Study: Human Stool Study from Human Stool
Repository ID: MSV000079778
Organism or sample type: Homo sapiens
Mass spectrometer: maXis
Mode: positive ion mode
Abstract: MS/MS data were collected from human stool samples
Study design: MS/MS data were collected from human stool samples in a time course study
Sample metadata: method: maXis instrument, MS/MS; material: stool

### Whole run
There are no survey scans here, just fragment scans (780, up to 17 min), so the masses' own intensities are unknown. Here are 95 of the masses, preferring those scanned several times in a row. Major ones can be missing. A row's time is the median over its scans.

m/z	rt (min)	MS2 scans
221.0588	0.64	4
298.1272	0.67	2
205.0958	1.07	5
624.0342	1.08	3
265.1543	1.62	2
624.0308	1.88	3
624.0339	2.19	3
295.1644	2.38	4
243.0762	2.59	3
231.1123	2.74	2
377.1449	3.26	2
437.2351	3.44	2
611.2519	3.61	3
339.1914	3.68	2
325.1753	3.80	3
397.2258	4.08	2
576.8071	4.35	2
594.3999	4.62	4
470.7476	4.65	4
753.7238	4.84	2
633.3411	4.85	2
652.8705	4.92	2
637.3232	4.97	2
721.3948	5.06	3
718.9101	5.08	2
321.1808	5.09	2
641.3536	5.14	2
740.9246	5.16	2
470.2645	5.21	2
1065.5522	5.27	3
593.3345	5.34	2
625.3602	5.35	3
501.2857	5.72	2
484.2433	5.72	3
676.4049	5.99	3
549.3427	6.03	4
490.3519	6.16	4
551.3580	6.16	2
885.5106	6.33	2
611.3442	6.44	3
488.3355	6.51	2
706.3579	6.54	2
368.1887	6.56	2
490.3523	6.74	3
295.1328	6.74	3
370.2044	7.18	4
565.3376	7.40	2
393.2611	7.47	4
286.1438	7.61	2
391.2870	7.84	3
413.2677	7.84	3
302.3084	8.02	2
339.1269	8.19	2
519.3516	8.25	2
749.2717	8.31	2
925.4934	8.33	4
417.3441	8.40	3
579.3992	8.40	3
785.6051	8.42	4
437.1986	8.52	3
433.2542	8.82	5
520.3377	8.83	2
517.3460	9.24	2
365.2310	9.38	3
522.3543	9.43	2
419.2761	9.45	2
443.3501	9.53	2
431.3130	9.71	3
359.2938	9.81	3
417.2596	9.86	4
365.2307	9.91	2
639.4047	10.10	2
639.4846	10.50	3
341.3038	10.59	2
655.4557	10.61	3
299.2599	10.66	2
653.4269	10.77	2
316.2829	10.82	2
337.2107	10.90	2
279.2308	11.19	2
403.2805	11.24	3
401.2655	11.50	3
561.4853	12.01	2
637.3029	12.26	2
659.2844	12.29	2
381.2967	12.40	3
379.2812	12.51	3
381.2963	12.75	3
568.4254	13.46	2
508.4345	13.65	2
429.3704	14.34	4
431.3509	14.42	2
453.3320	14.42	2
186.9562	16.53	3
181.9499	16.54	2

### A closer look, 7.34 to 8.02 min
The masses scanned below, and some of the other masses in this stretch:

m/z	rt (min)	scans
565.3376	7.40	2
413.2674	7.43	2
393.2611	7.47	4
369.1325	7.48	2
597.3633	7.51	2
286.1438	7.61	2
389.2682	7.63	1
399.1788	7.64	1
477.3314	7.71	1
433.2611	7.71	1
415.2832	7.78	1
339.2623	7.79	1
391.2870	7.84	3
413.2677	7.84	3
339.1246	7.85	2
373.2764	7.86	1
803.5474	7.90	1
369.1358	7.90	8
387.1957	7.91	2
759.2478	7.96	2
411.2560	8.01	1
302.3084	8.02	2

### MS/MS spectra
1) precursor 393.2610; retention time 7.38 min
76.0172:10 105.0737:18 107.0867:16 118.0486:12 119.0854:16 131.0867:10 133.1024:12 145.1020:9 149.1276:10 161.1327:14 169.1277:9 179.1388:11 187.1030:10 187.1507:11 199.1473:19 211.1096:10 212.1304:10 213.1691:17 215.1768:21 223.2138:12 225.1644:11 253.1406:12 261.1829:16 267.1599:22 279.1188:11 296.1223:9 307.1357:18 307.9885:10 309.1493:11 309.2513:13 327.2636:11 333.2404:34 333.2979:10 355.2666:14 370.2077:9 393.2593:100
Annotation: Tentative composition C23H37O5+. A better scan would help confirm this.

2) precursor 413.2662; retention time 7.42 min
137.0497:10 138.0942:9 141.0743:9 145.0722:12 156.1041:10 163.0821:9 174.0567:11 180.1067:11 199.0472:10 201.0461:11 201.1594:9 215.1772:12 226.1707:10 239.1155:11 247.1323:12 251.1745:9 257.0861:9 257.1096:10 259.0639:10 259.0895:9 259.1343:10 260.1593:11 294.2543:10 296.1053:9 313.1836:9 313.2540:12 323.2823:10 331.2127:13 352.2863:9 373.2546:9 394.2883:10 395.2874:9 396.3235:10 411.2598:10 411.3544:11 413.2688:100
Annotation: Tentative composition C24H38NaO4+. A better scan would help confirm this.

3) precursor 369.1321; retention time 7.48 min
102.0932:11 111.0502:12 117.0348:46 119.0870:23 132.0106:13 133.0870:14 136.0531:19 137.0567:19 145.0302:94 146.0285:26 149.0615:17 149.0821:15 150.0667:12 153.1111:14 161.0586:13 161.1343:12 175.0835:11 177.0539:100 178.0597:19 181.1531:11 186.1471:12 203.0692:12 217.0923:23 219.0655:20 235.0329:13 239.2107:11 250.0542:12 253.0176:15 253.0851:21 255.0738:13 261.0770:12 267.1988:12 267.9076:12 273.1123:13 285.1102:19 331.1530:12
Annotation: Tentatively curcumin, COc1cc(C=CC(=O)CC(=O)C=Cc2ccc(O)c(OC)c2)ccc1O or a related isomer (C21H20O6, [M+H]+).
Peaks:
- 117.0348 = C8H5O+
- 119.0870 = C9H11+
- 145.0302 = C9H5O2+
- 149.0615 = C9H9O2+
- 149.0821 = C6H13O4+
- 161.0586 = C10H9O2+
- 177.0539 = C10H9O3+
- 203.0692 = C12H11O3+
- 219.0655 = C12H11O4+
- 253.0851 = C16H13O3+
- 261.0770 = C14H13O5+
- 273.1123 = C16H17O4+
- 285.1102 = C17H17O4+

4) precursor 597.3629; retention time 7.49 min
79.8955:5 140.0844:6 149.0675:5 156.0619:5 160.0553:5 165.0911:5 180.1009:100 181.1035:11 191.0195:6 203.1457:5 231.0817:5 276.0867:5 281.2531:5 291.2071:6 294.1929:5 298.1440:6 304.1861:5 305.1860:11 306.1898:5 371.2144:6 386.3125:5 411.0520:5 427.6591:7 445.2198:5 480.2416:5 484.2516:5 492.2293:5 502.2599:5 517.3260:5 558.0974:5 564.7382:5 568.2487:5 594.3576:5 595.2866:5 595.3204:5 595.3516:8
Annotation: Tentatively Stercobilinogen, CCC1C(=O)NC(Cc2[nH]c(Cc3[nH]c(CC4NC(=O)C(C)C4CC)c(C)c3CCC(=O)O)c(CCC(=O)O)c2C)C1C (C33H48N4O6, [M+H]+). Class: Tetrapyrroles and derivatives. A better scan would help confirm this.
Peaks:
- 165.0911 = C10H13O2+
- 180.1009 = C10H14NO2+
- 231.0817 = C17H11O+
- 276.0867 = C14H14NO5+
- 291.2071 = C17H27N2O2+
- 294.1929 = C13H28NO6+
- 298.1440 = C18H20NO3+
- 304.1861 = C13H26N3O5+
- 305.1860 = C17H25N2O3+
- 371.2144 = C18H31N2O6+
- 480.2416 = C28H34NO6+
- 517.3260 = C29H45N2O6+
Chance of each structure for C33H48N4O6 [M+H]+:
- 67% Stercobilinogen, CCC1C(=O)NC(Cc2[nH]c(Cc3[nH]c(CC4NC(=O)C(C)C4CC)c(C)c3CCC(=O)O)c(CCC(=O)O)c2C)C1C
- 33% none of these

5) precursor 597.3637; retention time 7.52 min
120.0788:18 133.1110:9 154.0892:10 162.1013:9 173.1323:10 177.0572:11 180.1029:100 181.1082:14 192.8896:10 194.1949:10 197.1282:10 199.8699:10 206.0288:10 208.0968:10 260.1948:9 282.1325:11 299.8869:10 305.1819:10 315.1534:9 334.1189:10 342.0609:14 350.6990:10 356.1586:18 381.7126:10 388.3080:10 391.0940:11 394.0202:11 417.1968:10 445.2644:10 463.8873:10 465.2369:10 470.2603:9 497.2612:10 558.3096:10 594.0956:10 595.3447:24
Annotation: Tentatively Stercobilinogen, CCC1C(=O)NC(Cc2[nH]c(Cc3[nH]c(CC4NC(=O)C(C)C4CC)c(C)c3CCC(=O)O)c(CCC(=O)O)c2C)C1C (C33H48N4O6, [M+H]+). Class: Tetrapyrroles and derivatives. A better scan would help confirm this.
Peaks:
- 162.1013 = C9H12N3+
- 173.1323 = C13H17+
- 180.1029 = C10H14NO2+
- 197.1282 = C10H17N2O2+
- 208.0968 = C11H14NO3+
- 260.1948 = C12H26N3O3+
- 282.1325 = C14H20NO5+
- 305.1819 = C12H25N4O5+
- 315.1534 = C14H23N2O6+
- 356.1586 = C19H22N3O4+
- 388.3080 = C21H42NO5+
- 465.2369 = C27H33N2O5+
- 470.2603 = C26H36N3O5+
- 497.2612 = C28H37N2O6+
Chance of each structure for C33H48N4O6 [M+H]+:
- 67% Stercobilinogen, CCC1C(=O)NC(Cc2[nH]c(Cc3[nH]c(CC4NC(=O)C(C)C4CC)c(C)c3CCC(=O)O)c(CCC(=O)O)c2C)C1C
- 33% none of these

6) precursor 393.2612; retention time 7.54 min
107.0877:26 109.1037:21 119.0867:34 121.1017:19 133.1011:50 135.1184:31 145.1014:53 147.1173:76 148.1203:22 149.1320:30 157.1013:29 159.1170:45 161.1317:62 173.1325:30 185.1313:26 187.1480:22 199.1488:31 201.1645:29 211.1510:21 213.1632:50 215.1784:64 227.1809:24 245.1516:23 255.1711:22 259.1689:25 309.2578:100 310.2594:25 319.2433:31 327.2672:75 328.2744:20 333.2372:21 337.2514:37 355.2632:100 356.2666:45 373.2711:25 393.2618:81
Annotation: Tentative composition C21H38NaO5+.
Peaks:
- 119.0867 = C9H11+
- 121.1017 = C9H13+
- 133.1011 = C10H13+
- 135.1184 = C10H15+
- 145.1014 = C11H13+
- 147.1173 = C11H15+
- 157.1013 = C12H13+
- 159.1170 = C12H15+
- 173.1325 = C13H17+
- 199.1488 = C15H19+
- 201.1645 = C15H21+
- 245.1516 = C14H22NaO2+
- 259.1689 = C15H24NaO2+
- 333.2372 = C19H34NaO3+
- 393.2618 = C21H38NaO5+ precursor

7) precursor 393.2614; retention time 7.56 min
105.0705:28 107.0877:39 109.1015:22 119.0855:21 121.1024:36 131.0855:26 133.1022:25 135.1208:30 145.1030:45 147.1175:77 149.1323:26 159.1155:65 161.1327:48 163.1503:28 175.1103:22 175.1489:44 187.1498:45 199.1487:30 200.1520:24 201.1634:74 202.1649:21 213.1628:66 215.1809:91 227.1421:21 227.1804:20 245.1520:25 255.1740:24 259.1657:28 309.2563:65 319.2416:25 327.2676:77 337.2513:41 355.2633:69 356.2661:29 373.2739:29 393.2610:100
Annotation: Tentative composition C23H37O5+. A better scan would help confirm this.
Peaks:
- 105.0705 = C8H9+
- 109.1015 = C8H13+
- 119.0855 = C9H11+
- 121.1024 = C9H13+
- 131.0855 = C10H11+
- 133.1022 = C10H13+
- 145.1030 = C11H13+
- 147.1175 = C11H15+
- 149.1323 = C11H17+
- 159.1155 = C12H15+
- 161.1327 = C12H17+
- 175.1103 = C12H15O+
- 175.1489 = C13H19+
- 187.1498 = C14H19+
- 199.1487 = C15H19+
- 201.1634 = C15H21+
- 213.1628 = C16H21+
- 215.1809 = C16H23+
- 227.1804 = C17H23+
- 245.1520 = C16H21O2+
- 393.2610 = C23H37O5+ precursor

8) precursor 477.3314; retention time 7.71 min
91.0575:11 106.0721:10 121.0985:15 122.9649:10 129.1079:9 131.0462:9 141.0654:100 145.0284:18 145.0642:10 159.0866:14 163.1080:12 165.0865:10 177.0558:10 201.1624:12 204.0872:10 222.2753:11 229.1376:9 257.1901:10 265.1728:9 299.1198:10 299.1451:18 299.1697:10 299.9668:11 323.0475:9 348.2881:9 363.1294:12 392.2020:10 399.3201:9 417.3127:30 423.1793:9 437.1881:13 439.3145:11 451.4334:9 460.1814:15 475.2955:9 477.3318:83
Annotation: Tentative composition C27H45N2O5+. A better scan would help confirm this.
Peaks:
- 121.0985 = C4H13N2O2+
- 131.0462 = C4H7N2O3+
- 141.0654 = C6H9N2O2+
- 145.0284 = C9H5O2+
- 145.0642 = C10H9O+
- 163.1080 = C6H15N2O3+
- 165.0865 = C5H13N2O4+
- 177.0558 = C10H9O3+
- 201.1624 = C15H21+
- 204.0872 = C8H14NO5+
- 257.1901 = C18H25O+
- 265.1728 = C11H25N2O5+
- 348.2881 = C22H38NO2+
- 417.3127 = C25H41N2O3+
- 439.3145 = C24H43N2O5+
- 477.3318 = C27H45N2O5+ precursor

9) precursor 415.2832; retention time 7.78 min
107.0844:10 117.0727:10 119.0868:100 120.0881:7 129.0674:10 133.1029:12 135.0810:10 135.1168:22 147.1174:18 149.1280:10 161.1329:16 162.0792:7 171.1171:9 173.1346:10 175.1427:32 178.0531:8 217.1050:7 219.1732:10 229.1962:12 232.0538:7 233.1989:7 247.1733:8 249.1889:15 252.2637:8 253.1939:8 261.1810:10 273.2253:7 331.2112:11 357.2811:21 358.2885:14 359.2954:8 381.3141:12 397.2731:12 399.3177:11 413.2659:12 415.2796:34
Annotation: Tentatively ChenoDeoxyCholic acid, CC(CCC(=O)O)C1CCC2C3C(O)CC4CC(O)CCC4(C)C3CCC12C or a related isomer (C24H40O4, [M+Na]+). Class: Steroids and steroid derivatives.
Peaks:
- 119.0868 = C9H11+
- 133.1029 = C10H13+
- 135.0810 = C9H11O+
- 135.1168 = C10H15+
- 147.1174 = C11H15+
- 161.1329 = C12H17+
- 171.1171 = C13H15+
- 173.1346 = C13H17+
- 229.1962 = C17H25+
- 261.1810 = C15H26NaO2+
- 357.2811 = C24H37O2+
- 397.2731 = C24H38NaO3+
- 415.2796 = C24H40NaO4+ precursor
Chance of each structure for C24H40O4 [M+Na]+:
- 19% ChenoDeoxyCholic acid, CC(CCC(=O)O)C1CCC2C3C(O)CC4CC(O)CCC4(C)C3CCC12C
- 4% Deoxycholic acid, CC(CCC(=O)O)C1CCC2C3CCC4CC(O)CCC4(C)C3CC(O)C12C
- 77% none of these

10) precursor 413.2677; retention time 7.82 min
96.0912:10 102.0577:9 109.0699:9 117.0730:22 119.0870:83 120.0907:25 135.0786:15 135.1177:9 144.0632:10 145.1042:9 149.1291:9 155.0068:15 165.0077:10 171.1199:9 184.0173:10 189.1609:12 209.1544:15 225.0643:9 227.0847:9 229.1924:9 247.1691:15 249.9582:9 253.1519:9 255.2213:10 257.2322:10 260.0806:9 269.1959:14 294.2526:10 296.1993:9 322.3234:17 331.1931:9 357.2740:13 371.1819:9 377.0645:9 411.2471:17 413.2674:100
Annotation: Tentative composition C24H38NaO4+. A better scan would help confirm this.

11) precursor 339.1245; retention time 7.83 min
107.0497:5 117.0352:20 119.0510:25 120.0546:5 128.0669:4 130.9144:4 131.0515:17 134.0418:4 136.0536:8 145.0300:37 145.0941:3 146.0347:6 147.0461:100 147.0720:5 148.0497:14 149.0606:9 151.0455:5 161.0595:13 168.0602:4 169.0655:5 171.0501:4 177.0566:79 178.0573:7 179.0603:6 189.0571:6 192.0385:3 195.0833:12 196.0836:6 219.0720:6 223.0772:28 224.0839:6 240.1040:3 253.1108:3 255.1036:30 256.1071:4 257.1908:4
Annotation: C20H18O5, seen as [M+H]+; assigned to Demethoxycurcumin, COc1cc(C=CC(=O)CC(=O)C=Cc2ccc(O)cc2)ccc1O. Class: Diarylheptanoids.
Peaks:
- 107.0497 = C7H7O+
- 117.0352 = C8H5O+
- 119.0510 = C8H7O+
- 145.0300 = C9H5O2+
- 149.0606 = C9H9O2+
- 161.0595 = C10H9O2+
- 169.0655 = C12H9O+
- 177.0566 = C10H9O3+ feruloyl acylium
- 223.0772 = C15H11O2+
- 255.1036 = C16H15O3+
Chance of each structure for C20H18O5 [M+H]+:
- 92% Demethoxycurcumin, COc1cc(C=CC(=O)CC(=O)C=Cc2ccc(O)cc2)ccc1O
- 8% none of these

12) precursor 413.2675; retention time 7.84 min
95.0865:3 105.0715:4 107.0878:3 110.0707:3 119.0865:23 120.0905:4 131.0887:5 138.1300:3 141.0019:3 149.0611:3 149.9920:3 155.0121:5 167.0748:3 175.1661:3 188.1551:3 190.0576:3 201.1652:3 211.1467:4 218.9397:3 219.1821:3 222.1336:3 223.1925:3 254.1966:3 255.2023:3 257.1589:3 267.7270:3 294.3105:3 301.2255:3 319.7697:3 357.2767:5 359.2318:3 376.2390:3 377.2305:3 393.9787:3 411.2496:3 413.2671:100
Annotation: Tentative composition C24H38NaO4+. A better scan would help confirm this.

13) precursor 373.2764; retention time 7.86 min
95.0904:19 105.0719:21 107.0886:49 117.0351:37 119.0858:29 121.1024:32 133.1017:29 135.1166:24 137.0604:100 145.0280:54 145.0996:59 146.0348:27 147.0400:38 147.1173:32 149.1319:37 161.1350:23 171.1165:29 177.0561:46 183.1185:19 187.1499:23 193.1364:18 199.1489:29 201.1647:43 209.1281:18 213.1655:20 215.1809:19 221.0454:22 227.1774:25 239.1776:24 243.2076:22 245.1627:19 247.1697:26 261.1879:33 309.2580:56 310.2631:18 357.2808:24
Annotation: Ion formula C24H37O3+; adduct and structure open.
Peaks:
- 117.0351 = C8H5O+
- 119.0858 = C9H11+
- 121.1024 = C9H13+
- 133.1017 = C10H13+
- 135.1166 = C10H15+
- 137.0604 = C8H9O2+
- 145.0280 = C9H5O2+
- 145.0996 = C11H13+
- 147.1173 = C11H15+
- 149.1319 = C11H17+
- 171.1165 = C13H15+
- 177.0561 = C10H9O3+
- 183.1185 = C14H15+
- 187.1499 = C14H19+
- 199.1489 = C15H19+
- 201.1647 = C15H21+
- 213.1655 = C16H21+
- 215.1809 = C16H23+
- 227.1774 = C17H23+
- 239.1776 = C18H23+
- 247.1697 = C16H23O2+
- 261.1879 = C17H25O2+
- 309.2580 = C23H33+
Chance of each structure for C24H38O4 [M+H-H2O]+:
- 16% 12-Ketolithocholic acid, CC(CCC(=O)O)C1CCC2C3CCC4CC(O)CCC4(C)C3CC(=O)C12C
- 3% 7beta-Hydroxy-12-oxo-5beta-cholan-24-oic Acid, CC(CCC(=O)O)C1CCC2C3C(O)CC4CCCCC4(C)C3CC(=O)C12C
- 81% none of these

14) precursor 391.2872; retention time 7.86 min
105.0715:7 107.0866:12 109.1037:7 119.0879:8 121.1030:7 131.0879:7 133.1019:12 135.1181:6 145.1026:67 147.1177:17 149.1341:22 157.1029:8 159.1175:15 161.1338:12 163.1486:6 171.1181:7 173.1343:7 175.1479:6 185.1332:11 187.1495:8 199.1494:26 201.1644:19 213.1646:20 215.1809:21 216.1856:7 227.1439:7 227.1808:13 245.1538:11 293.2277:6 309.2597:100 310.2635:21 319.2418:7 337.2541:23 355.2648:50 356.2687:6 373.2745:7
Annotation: Level 2: 12-Ketolithocholic acid | C24H38O4 | [M+H]+ | CC(CCC(=O)O)C1CCC2C3CCC4CC(O)CCC4(C)C3CC(=O)C12C. Belongs to Steroids and steroid derivatives.
Peaks:
- 105.0715 = C8H9+
- 107.0866 = C8H11+
- 121.1030 = C9H13+
- 133.1019 = C10H13+
- 135.1181 = C10H15+
- 145.1026 = C11H13+
- 147.1177 = C11H15+
- 149.1341 = C11H17+
- 157.1029 = C12H13+
- 159.1175 = C12H15+
- 161.1338 = C12H17+
- 163.1486 = C12H19+
- 171.1181 = C13H15+
- 173.1343 = C13H17+
- 175.1479 = C13H19+
- 185.1332 = C14H17+
- 187.1495 = C14H19+
- 199.1494 = C15H19+
- 201.1644 = C15H21+
- 213.1646 = C16H21+
- 215.1809 = C16H23+
- 227.1808 = C17H23+
- 245.1538 = C16H21O2+
- 309.2597 = C23H33+
- 319.2418 = C24H31+
- 337.2541 = C24H33O+
- 355.2648 = C24H35O2+
- 373.2745 = C24H37O3+

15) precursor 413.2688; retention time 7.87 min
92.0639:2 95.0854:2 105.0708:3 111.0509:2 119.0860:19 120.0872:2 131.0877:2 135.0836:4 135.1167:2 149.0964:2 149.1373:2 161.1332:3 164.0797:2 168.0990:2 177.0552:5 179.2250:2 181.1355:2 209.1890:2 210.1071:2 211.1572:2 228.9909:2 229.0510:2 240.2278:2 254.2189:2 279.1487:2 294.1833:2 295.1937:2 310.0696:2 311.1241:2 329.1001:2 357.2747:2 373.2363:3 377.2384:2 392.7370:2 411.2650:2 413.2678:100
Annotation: Appears at about the same time as scan 14, and together they fit one molecule, C24H38O4, as [M+H]+ there and [M+Na]+ here. The ion is then C24H38NaO4+.
Peaks:
- 95.0854 = C7H11+
- 105.0708 = C8H9+
- 119.0860 = C9H11+
- 135.1167 = C10H15+
- 149.0964 = C10H13O+
- 161.1332 = C12H17+
- 177.0552 = C10H9O3+
- 295.1937 = C17H27O4+

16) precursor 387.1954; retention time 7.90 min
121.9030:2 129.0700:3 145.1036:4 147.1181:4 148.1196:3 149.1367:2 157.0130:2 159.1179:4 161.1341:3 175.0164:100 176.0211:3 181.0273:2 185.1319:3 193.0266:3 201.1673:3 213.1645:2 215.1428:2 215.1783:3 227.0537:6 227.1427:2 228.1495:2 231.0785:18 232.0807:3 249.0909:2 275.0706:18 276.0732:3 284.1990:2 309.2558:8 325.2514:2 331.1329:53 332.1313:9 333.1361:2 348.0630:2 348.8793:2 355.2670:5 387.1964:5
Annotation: Tentative composition C19H32O6P+.
Peaks:
- 159.1179 = C12H15+
- 231.0785 = C10H16O4P+
- 275.0706 = C11H16O6P+
- 331.1329 = C15H24O6P+
- 387.1964 = C19H32O6P+ precursor
Chance of each structure for C19H31O6P [M+H]+:
- 18% CC(C)(C)c1ccc(OP2(=O)OCC(CO)(CO)CO2)c(C(C)(C)C)c1 (in silico)
- 82% none of these

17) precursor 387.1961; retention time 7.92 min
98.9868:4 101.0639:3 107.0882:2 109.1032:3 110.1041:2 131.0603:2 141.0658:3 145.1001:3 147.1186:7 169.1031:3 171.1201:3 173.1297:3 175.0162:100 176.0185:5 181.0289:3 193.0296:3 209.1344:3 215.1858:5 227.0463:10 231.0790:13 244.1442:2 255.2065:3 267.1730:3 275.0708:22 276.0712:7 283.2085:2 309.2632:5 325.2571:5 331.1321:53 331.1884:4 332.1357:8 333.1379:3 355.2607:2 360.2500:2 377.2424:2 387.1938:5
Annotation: Tentative composition C19H32O6P+.
Peaks:
- 147.1186 = C11H15+
- 227.0463 = C10H12O4P+
- 231.0790 = C10H16O4P+
- 275.0708 = C11H16O6P+
- 331.1321 = C15H24O6P+
- 387.1938 = C19H32O6P+ precursor
Chance of each structure for C19H31O6P [M+H]+:
- 18% CC(C)(C)c1ccc(OP2(=O)OCC(CO)(CO)CO2)c(C(C)(C)C)c1 (in silico)
- 82% none of these

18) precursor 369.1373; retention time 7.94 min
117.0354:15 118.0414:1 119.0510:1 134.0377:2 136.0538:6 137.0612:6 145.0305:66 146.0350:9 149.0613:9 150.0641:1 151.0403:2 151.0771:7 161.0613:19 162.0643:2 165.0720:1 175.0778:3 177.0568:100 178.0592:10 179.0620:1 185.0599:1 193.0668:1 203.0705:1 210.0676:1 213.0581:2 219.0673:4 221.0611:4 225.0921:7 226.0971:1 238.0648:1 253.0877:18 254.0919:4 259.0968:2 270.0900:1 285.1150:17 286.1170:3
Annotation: Tentative formulas, best first: C19H21N4O2S+, score 0.16.

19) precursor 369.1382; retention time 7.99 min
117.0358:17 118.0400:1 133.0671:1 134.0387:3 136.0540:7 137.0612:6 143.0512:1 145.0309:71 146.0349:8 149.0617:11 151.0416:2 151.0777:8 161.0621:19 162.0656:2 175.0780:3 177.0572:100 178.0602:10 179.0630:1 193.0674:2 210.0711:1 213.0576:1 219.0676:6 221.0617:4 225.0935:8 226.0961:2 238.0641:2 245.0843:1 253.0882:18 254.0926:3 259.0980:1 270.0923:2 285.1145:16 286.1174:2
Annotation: Tentative formulas, best first: C19H21N4O2S+, score 0.13.

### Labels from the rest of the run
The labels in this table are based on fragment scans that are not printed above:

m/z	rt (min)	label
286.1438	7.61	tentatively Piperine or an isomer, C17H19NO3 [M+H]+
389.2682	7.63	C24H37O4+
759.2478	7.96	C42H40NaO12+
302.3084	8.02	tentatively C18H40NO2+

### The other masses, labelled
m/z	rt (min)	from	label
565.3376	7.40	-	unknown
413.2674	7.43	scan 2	tentatively C24H38NaO4+
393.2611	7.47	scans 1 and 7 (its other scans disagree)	tentatively C23H37O5+
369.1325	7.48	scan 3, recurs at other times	tentatively curcumin or an isomer, C21H20O6 [M+H]+ (perhaps background, or a peak's tail)
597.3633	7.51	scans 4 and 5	tentatively Stercobilinogen, C33H48N4O6 [M+H]+
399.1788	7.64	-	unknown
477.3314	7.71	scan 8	tentatively C27H45N2O5+
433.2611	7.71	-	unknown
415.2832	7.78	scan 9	tentatively ChenoDeoxyCholic acid or an isomer, C24H40O4 [M+Na]+
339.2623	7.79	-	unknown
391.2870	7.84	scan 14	putatively 12-Ketolithocholic acid, C24H38O4 [M+H]+
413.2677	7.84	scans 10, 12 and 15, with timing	probably [M+Na]+ of the molecule that gives 391.2870 (putatively 12-Ketolithocholic acid)
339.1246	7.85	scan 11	Demethoxycurcumin, C20H18O5 [M+H]+
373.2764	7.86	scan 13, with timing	probably [M+H-H2O]+ of the molecule that gives 391.2870 (putatively 12-Ketolithocholic acid)
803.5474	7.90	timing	probably [2M+Na]+ of the molecule that gives 391.2870 (putatively 12-Ketolithocholic acid)
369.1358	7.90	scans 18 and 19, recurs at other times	unknown (perhaps background, or a peak's tail)
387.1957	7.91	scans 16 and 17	tentatively C19H32O6P+
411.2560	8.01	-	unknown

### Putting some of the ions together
- At 7.84 min, 4 masses probably come from one molecule, putatively 12-Ketolithocholic acid (C24H38O4): 391.2870 [M+H]+, 413.2677 [M+Na]+, 373.2764 [M+H-H2O]+ and 803.5474 [2M+Na]+.